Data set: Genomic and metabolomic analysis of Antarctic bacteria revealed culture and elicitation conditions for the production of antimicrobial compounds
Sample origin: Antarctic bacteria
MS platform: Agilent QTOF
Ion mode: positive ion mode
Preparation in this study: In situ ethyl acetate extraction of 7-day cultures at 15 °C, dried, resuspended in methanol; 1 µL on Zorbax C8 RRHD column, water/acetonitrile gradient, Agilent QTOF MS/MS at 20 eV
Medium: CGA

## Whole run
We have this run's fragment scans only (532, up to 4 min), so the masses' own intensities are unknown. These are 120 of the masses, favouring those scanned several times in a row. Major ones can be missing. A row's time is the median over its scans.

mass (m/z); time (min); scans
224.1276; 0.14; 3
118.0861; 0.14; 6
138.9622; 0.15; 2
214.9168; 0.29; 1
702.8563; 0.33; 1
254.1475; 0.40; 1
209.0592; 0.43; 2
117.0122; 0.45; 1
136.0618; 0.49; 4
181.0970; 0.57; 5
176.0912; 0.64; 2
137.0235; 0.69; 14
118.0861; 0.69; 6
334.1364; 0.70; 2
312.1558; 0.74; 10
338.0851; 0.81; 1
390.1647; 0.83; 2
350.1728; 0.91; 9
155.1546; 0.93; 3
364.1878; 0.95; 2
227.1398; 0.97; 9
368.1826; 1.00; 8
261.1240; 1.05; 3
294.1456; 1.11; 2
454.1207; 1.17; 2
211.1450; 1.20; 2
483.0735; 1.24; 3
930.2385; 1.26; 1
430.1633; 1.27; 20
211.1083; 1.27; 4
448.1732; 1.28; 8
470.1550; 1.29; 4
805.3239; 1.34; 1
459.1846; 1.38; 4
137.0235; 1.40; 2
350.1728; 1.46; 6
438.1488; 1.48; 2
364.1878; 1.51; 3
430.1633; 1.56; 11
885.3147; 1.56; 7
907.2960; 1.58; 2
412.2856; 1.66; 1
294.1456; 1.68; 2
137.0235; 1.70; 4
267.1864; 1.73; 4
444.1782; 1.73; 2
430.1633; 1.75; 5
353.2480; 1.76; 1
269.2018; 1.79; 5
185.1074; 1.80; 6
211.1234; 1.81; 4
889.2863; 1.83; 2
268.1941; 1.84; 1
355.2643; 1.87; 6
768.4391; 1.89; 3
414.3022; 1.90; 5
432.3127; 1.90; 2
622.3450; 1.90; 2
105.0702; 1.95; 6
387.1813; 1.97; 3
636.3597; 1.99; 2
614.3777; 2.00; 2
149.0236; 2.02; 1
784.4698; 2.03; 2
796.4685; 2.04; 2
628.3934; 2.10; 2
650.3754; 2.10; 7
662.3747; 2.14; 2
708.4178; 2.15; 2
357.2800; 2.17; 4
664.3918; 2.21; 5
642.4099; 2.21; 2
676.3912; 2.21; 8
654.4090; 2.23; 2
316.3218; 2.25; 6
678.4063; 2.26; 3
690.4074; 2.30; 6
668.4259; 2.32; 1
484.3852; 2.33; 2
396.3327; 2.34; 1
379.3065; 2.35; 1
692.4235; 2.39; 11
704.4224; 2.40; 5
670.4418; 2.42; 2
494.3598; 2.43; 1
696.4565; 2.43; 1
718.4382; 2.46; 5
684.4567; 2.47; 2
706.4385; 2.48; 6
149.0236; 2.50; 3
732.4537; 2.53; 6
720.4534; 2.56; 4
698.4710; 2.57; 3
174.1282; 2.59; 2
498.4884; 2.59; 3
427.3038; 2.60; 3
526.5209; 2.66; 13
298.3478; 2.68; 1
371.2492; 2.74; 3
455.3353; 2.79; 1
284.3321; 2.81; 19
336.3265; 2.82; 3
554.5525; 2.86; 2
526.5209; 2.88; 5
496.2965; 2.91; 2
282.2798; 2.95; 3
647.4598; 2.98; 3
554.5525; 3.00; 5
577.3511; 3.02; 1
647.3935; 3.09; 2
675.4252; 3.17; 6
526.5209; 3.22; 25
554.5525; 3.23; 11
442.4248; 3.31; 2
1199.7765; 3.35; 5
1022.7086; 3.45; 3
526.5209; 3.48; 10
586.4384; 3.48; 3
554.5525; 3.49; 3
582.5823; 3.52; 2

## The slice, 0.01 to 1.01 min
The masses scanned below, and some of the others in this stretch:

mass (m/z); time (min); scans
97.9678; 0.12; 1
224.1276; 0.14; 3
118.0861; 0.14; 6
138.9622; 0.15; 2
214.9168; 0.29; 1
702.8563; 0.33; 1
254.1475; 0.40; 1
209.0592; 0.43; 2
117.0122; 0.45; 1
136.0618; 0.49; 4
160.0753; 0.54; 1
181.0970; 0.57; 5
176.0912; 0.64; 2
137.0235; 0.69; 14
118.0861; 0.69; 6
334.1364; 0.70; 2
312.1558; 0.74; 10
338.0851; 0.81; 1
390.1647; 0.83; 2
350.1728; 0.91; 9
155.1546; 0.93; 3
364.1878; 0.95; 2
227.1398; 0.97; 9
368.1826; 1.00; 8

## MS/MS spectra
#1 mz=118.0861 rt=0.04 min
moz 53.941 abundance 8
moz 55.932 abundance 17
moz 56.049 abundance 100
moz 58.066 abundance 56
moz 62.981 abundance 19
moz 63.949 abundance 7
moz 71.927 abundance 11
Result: Ion formula C5H12NO2+; adduct and structure open.
Annotated peaks: 58.066 C3H8N+ (loss of C2H4O2); 56.049 C3H6N+ (loss of C2H6O2)

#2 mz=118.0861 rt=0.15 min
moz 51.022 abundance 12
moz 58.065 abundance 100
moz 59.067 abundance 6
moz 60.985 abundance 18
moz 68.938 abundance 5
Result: Ion formula C5H12NO2+; adduct and structure open.
Annotated peaks: 58.065 C3H8N+ (loss of C2H4O2); 51.022 C4H3+

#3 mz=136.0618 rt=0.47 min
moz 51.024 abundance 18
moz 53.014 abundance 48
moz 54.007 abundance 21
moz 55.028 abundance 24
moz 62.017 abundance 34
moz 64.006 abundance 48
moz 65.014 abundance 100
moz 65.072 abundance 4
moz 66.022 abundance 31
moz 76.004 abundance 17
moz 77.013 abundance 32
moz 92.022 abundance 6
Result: Ion formula C5H6N5+; adduct and structure open.
Annotated peaks: 77.013 C4HN2+ (loss of CH5N3); 65.014 C3HN2+ (loss of C2H5N3); 55.028 C2H3N2+ (loss of C3H3N3); 53.014 C2HN2+ (loss of C3H5N3)

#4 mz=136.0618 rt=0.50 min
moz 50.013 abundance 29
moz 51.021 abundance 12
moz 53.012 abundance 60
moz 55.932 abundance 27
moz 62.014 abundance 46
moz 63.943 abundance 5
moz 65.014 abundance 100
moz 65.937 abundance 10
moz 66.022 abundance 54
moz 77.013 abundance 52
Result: Ion formula C5H6N5+; adduct and structure open.
Annotated peaks: 77.013 C4HN2+ (loss of CH5N3); 65.014 C3HN2+ (loss of C2H5N3); 53.012 C2HN2+ (loss of C3H5N3)

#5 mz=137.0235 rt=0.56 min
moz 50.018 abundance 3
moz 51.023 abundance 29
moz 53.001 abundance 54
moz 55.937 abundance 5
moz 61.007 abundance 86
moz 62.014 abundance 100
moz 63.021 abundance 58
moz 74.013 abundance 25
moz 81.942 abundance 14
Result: Ion formula C7H5O3+; adduct and structure open.
Annotated peaks: 63.021 C5H3+ (loss of C2H2O3); 53.001 C3HO+ (loss of C4H4O2); 51.023 C4H3+ (loss of C3H2O3)

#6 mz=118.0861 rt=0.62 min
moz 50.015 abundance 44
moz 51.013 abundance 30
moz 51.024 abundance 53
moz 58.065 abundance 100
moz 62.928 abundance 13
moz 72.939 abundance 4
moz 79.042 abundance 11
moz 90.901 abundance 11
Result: Ion formula C5H12NO2+; adduct and structure open.
Annotated peaks: 58.065 C3H8N+ (loss of C2H4O2); 51.024 C4H3+

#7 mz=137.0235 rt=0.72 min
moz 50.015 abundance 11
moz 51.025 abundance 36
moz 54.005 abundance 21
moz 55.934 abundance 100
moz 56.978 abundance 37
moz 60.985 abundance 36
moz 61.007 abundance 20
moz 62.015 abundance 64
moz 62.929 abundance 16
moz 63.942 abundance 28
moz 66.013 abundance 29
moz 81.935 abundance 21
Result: Ion formula C7H5O3+; adduct and structure open. A better scan would help confirm this. Much of the strong signal is not assigned to this ion.

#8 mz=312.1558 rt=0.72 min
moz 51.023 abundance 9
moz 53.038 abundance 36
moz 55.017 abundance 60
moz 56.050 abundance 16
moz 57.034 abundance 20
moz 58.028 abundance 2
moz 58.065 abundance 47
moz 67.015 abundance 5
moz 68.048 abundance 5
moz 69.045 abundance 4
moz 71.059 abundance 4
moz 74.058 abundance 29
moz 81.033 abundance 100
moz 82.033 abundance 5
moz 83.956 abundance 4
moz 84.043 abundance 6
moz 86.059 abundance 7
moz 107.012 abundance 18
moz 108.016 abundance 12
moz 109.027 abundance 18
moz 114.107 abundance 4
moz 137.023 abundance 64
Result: By mass alone: 86.059 C4H8NO+, 58.065 C3H8N+, 57.034 C3H5O+, 56.050 C3H6N+, 55.017 C3H3O+, 51.023 C4H3+.

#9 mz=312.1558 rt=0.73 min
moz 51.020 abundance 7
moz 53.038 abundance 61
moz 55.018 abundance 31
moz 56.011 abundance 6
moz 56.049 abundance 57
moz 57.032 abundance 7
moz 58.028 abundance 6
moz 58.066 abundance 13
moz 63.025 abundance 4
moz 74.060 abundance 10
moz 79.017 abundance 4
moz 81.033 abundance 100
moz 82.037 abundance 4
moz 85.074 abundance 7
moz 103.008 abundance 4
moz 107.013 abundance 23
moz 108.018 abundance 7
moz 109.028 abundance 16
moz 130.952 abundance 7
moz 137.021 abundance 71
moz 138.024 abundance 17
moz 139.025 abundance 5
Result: By mass alone: 85.074 C4H9N2+, 74.060 C3H8NO+, 58.066 C3H8N+, 58.028 C2H4NO+, 56.049 C3H6N+, 56.011 C2H2NO+, 55.018 C3H3O+.

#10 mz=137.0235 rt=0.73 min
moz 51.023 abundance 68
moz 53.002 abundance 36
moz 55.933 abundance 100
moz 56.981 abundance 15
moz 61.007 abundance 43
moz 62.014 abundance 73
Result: Best ion formula, uncertain: C7H5O3+.
Annotated peaks: 53.002 C3HO+ (loss of C4H4O2); 51.023 C4H3+ (loss of C3H2O3)
Candidates for C7H4O3 [M+H]+, with the chance of each: 2,5-dihydroxybicyclo[4.1.0]hepta-1,3,5-trien-7-one, O=c1c2c(O)ccc(O)c12: 0.08; 2,3-dihydroxybicyclo[4.1.0]hepta-1(6),2,4-trien-7-one, O=c1c2ccc(O)c(O)c12: 0.08; O=Cc1ccc(O)c2c1O2: 0.03; none of these: 0.81

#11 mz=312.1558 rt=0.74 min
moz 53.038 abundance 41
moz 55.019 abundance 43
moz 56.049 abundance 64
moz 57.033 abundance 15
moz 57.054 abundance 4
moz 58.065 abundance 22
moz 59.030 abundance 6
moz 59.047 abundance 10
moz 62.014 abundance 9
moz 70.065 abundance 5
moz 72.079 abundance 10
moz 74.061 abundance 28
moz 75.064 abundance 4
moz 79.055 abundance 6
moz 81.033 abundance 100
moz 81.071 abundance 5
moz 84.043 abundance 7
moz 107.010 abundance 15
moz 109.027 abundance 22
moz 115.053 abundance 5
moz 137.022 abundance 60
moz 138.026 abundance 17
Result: By mass alone: 79.055 C6H7+, 74.061 C3H8NO+, 72.079 C4H10N+, 70.065 C4H8N+, 58.065 C3H8N+, 57.033 C3H5O+, 56.049 C3H6N+, 55.019 C3H3O+.

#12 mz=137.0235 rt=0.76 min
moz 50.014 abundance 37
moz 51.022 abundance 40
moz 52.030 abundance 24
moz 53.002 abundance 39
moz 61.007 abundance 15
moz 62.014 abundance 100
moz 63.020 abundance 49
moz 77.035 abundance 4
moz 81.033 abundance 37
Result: Ion formula C7H5O3+; adduct and structure open.
Annotated peaks: 81.033 C5H5O+ (loss of C2O2); 53.002 C3HO+ (loss of C4H4O2); 51.022 C4H3+ (loss of C3H2O3)

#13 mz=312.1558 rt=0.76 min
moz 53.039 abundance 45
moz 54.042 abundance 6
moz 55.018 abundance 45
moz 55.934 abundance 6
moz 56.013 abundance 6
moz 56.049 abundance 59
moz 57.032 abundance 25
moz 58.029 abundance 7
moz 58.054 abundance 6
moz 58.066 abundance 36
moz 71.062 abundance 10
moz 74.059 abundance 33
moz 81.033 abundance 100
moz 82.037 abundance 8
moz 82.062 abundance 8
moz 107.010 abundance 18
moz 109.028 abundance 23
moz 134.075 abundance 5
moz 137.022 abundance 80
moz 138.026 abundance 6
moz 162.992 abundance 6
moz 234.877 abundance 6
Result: By mass alone: 74.059 C3H8NO+, 58.066 C3H8N+, 58.029 C2H4NO+, 57.032 C3H5O+, 56.049 C3H6N+, 56.013 C2H2NO+, 55.018 C3H3O+, 53.039 C4H5+.

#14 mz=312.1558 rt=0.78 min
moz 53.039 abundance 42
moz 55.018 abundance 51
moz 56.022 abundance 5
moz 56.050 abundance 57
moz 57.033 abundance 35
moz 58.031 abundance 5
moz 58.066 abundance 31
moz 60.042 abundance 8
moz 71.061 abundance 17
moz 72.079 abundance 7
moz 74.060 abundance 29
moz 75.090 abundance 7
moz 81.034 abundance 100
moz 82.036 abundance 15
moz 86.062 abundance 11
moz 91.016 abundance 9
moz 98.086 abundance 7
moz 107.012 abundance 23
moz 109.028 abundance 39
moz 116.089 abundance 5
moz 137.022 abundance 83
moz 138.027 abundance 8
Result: Candidate ion formulas, none certain: C15H18N7O+, score 0.22. By mass alone: 75.090 C3H11N2+, 74.060 C3H8NO+, 72.079 C4H10N+, 71.061 C3H7N2+, 58.066 C3H8N+, 57.033 C3H5O+, 56.050 C3H6N+, 55.018 C3H3O+, 53.039 C4H5+.

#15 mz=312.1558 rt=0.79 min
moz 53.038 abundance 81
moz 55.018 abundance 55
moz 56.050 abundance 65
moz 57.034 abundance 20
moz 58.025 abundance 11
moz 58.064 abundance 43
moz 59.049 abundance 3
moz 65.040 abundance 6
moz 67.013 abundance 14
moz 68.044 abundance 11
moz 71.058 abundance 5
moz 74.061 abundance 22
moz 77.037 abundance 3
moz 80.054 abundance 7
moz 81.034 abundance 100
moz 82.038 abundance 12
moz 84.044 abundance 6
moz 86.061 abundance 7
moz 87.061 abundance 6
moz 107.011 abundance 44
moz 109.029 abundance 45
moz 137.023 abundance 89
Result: Candidate ion formulas, none certain: C19H22NO3+, score 0.20. By mass alone: 86.061 C4H8NO+, 74.061 C3H8NO+, 58.064 C3H8N+, 57.034 C3H5O+, 56.050 C3H6N+, 55.018 C3H3O+.

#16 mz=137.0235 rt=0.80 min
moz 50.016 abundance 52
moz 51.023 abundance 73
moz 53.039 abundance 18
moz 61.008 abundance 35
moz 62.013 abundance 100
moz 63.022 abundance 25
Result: Ion C7H5O3+, likely [M+H]+ of C7H4O3; structure open.
Annotated peaks: 63.022 C5H3+ (loss of C2H2O3); 53.039 C4H5+ (loss of C3O3); 51.023 C4H3+ (loss of C3H2O3)
Candidates for C7H4O3 [M+H]+, with the chance of each: 2,3-dihydroxybicyclo[4.1.0]hepta-1(6),2,4-trien-7-one, O=c1c2ccc(O)c(O)c12: 0.09; O=C1Oc2cccc(O)c21 (in silico): 0.06; 1,2-benzodioxol-3-one, O=c1ooc2ccccc12: 0.05; 2,5-dihydroxybicyclo[4.1.0]hepta-1,3,5-trien-7-one, O=c1c2c(O)ccc(O)c12: 0.05; O=C1Oc2c(O)cccc21 (in silico): 0.03; none of these: 0.72

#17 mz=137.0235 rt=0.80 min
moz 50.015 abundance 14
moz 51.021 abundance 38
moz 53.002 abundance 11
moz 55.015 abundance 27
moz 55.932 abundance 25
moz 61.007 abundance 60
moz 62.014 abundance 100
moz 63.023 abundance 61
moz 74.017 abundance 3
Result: Ion C7H5O3+, likely [M+H]+ of C7H4O3; structure open.
Annotated peaks: 63.023 C5H3+ (loss of C2H2O3); 53.002 C3HO+ (loss of C4H4O2)
Candidates for C7H4O3 [M+H]+, with the chance of each: 2,5-dihydroxybicyclo[4.1.0]hepta-1,3,5-trien-7-one, O=c1c2c(O)ccc(O)c12: 0.23; 2,3-dihydroxybicyclo[4.1.0]hepta-1(6),2,4-trien-7-one, O=c1c2ccc(O)c(O)c12: 0.09; 5,6-dioxocyclohexa-1,3-diene-1-carbaldehyde, O=CC1=CC=CC(=O)C1=O: 0.09; O=Cc1ccc(O)c2c1O2: 0.06; none of these: 0.53

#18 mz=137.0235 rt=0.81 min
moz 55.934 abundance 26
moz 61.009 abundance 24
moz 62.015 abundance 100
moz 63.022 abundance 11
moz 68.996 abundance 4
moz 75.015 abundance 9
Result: Best ion formula, uncertain: C7H5O3+.
Annotated peaks: 68.996 C3HO2+ (loss of C4H4O); 63.022 C5H3+ (loss of C2H2O3)
Candidates for C7H4O3 [M+H]+, with the chance of each: 2,5-dihydroxybicyclo[4.1.0]hepta-1,3,5-trien-7-one, O=c1c2c(O)ccc(O)c12: 0.08; 2,3-dihydroxybicyclo[4.1.0]hepta-1(6),2,4-trien-7-one, O=c1c2ccc(O)c(O)c12: 0.08; O=Cc1ccc(O)c2c1O2: 0.03; none of these: 0.81

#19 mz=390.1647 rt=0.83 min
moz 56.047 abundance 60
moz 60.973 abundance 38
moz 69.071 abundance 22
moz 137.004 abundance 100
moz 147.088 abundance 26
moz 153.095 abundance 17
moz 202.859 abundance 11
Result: Best ion formula, uncertain: C17H25N3NaO6+. This ion alone may not settle the call.

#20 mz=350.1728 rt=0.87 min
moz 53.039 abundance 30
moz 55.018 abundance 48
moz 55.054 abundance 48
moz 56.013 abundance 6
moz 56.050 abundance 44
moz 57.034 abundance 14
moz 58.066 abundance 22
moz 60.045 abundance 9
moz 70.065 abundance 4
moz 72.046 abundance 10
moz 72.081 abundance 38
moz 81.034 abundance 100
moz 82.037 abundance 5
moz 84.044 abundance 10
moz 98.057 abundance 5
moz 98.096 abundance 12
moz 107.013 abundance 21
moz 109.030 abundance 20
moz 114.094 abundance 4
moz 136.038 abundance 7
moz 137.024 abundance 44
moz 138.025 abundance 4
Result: Best ion formula, uncertain: C17H24N3O5+. This ion alone may not settle the call.
Annotated peaks: 137.024 C7H5O3+; 136.038 C7H6NO2+; 109.030 C6H5O2+; 98.096 C6H12N+; 84.044 C4H6NO+; 81.034 C5H5O+; 72.081 C4H10N+; 72.046 C3H6NO+; 60.045 C2H6NO+; 58.066 C3H8N+; 57.034 C3H5O+; 56.050 C3H6N+; 56.013 C2H2NO+; 55.054 C4H7+; 55.018 C3H3O+; 53.039 C4H5+

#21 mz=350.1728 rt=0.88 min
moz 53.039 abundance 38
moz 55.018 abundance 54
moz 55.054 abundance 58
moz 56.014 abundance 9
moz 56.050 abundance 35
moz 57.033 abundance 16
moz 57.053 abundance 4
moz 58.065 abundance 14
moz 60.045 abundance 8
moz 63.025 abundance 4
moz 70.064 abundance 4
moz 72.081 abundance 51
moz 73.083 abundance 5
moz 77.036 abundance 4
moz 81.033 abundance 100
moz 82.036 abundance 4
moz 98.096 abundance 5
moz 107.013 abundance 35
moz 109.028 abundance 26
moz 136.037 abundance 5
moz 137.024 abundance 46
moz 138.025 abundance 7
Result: Best ion formula, uncertain: C17H24N3O5+. This ion alone may not settle the call.
Annotated peaks: 137.024 C7H5O3+; 136.037 C7H6NO2+; 109.028 C6H5O2+; 98.096 C6H12N+; 81.033 C5H5O+; 72.081 C4H10N+; 70.064 C4H8N+; 60.045 C2H6NO+; 58.065 C3H8N+; 57.033 C3H5O+; 56.050 C3H6N+; 56.014 C2H2NO+; 55.054 C4H7+; 55.018 C3H3O+; 53.039 C4H5+

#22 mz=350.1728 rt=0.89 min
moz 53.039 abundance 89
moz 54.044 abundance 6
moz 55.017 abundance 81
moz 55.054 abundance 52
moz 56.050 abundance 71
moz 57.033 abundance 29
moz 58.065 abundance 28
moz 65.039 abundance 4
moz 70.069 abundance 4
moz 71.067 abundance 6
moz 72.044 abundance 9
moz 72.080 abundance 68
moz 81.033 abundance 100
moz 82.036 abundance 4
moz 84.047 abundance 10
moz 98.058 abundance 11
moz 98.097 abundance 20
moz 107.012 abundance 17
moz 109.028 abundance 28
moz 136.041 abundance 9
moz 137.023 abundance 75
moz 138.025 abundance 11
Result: Best ion formula, uncertain: C17H24N3O5+. This ion alone may not settle the call.
Annotated peaks: 137.023 C7H5O3+; 109.028 C6H5O2+; 98.097 C6H12N+; 81.033 C5H5O+; 72.080 C4H10N+; 72.044 C3H6NO+; 65.039 C5H5+; 58.065 C3H8N+; 57.033 C3H5O+; 56.050 C3H6N+; 55.054 C4H7+; 55.017 C3H3O+; 53.039 C4H5+

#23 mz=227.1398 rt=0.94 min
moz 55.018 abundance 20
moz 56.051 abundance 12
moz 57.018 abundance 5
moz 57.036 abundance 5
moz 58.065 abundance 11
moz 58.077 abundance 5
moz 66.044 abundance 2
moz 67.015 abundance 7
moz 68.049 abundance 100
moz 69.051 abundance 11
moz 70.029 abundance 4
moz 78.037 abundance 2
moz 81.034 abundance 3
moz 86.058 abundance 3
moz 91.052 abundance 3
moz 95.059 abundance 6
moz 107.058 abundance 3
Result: Ion C11H19N2O3+, likely [M+H]+ of C11H18N2O3; structure open.
Annotated peaks: 95.059 C5H7N2+ (loss of C6H12O3); 70.029 C3H4NO+ (loss of C8H15NO2); 68.049 C4H6N+ (loss of C7H13NO3); 58.065 C3H8N+ (loss of C8H11NO3); 56.051 C3H6N+ (loss of C8H13NO3); 55.018 C3H3O+ (loss of C8H16N2O2)
Candidates for C11H18N2O3 [M+H]+, with the chance of each: CC(C)CC1NC(=O)C2C(O)CCN2C1=O: 0.10; cyclo(L-Leu-L-4-Hyp), CC(C)CC1NC(=O)C2CC(O)CN2C1=O: 0.09; CCC(C)C1NC(=O)C2C(O)CCN2C1=O: 0.06; CCC(C)C1NC(=O)C2CC(O)CN2C1=O: 0.04; none of these: 0.71

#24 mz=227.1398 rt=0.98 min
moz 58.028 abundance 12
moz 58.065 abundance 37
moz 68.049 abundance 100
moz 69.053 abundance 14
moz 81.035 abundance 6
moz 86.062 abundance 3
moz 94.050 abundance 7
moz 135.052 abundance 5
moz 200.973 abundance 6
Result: Ion C11H19N2O3+, likely [M+H]+ of C11H18N2O3; structure open.
Annotated peaks: 94.050 C2H8NO3+ (loss of C9H11N); 81.035 C5H5O+ (loss of C6H14N2O2); 68.049 C4H6N+ (loss of C7H13NO3); 58.065 C3H8N+ (loss of C8H11NO3); 58.028 C2H4NO+ (loss of C9H15NO2)
Candidates for C11H18N2O3 [M+H]+, with the chance of each: CC(C)CC1NC(=O)C2C(O)CCN2C1=O: 0.10; cyclo(L-Leu-L-4-Hyp), CC(C)CC1NC(=O)C2CC(O)CN2C1=O: 0.09; CCC(C)C1NC(=O)C2C(O)CCN2C1=O: 0.06; CCC(C)C1NC(=O)C2CC(O)CN2C1=O: 0.04; none of these: 0.71

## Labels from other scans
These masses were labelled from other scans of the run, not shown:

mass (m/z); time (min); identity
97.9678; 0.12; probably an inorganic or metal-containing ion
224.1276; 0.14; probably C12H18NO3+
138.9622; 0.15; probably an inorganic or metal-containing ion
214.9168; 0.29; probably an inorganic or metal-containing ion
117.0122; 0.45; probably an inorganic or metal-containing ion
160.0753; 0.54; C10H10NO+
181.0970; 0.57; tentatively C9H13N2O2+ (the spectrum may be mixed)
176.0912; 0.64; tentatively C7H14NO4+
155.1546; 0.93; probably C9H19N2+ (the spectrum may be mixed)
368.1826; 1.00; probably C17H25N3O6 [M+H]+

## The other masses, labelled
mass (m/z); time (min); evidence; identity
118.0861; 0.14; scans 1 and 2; C5H12NO2+
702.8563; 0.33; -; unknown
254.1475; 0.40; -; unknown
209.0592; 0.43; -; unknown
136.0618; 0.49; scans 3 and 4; C5H6N5+
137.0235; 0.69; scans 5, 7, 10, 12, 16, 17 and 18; probably C7H4O3 [M+H]+
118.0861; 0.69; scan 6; C5H12NO2+
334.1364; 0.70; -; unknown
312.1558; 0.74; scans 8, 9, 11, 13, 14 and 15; unknown
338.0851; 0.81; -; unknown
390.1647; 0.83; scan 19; tentatively C17H25N3NaO6+
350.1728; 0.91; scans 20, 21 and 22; tentatively C17H24N3O5+
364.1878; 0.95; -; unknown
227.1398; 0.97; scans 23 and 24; probably C11H18N2O3 [M+H]+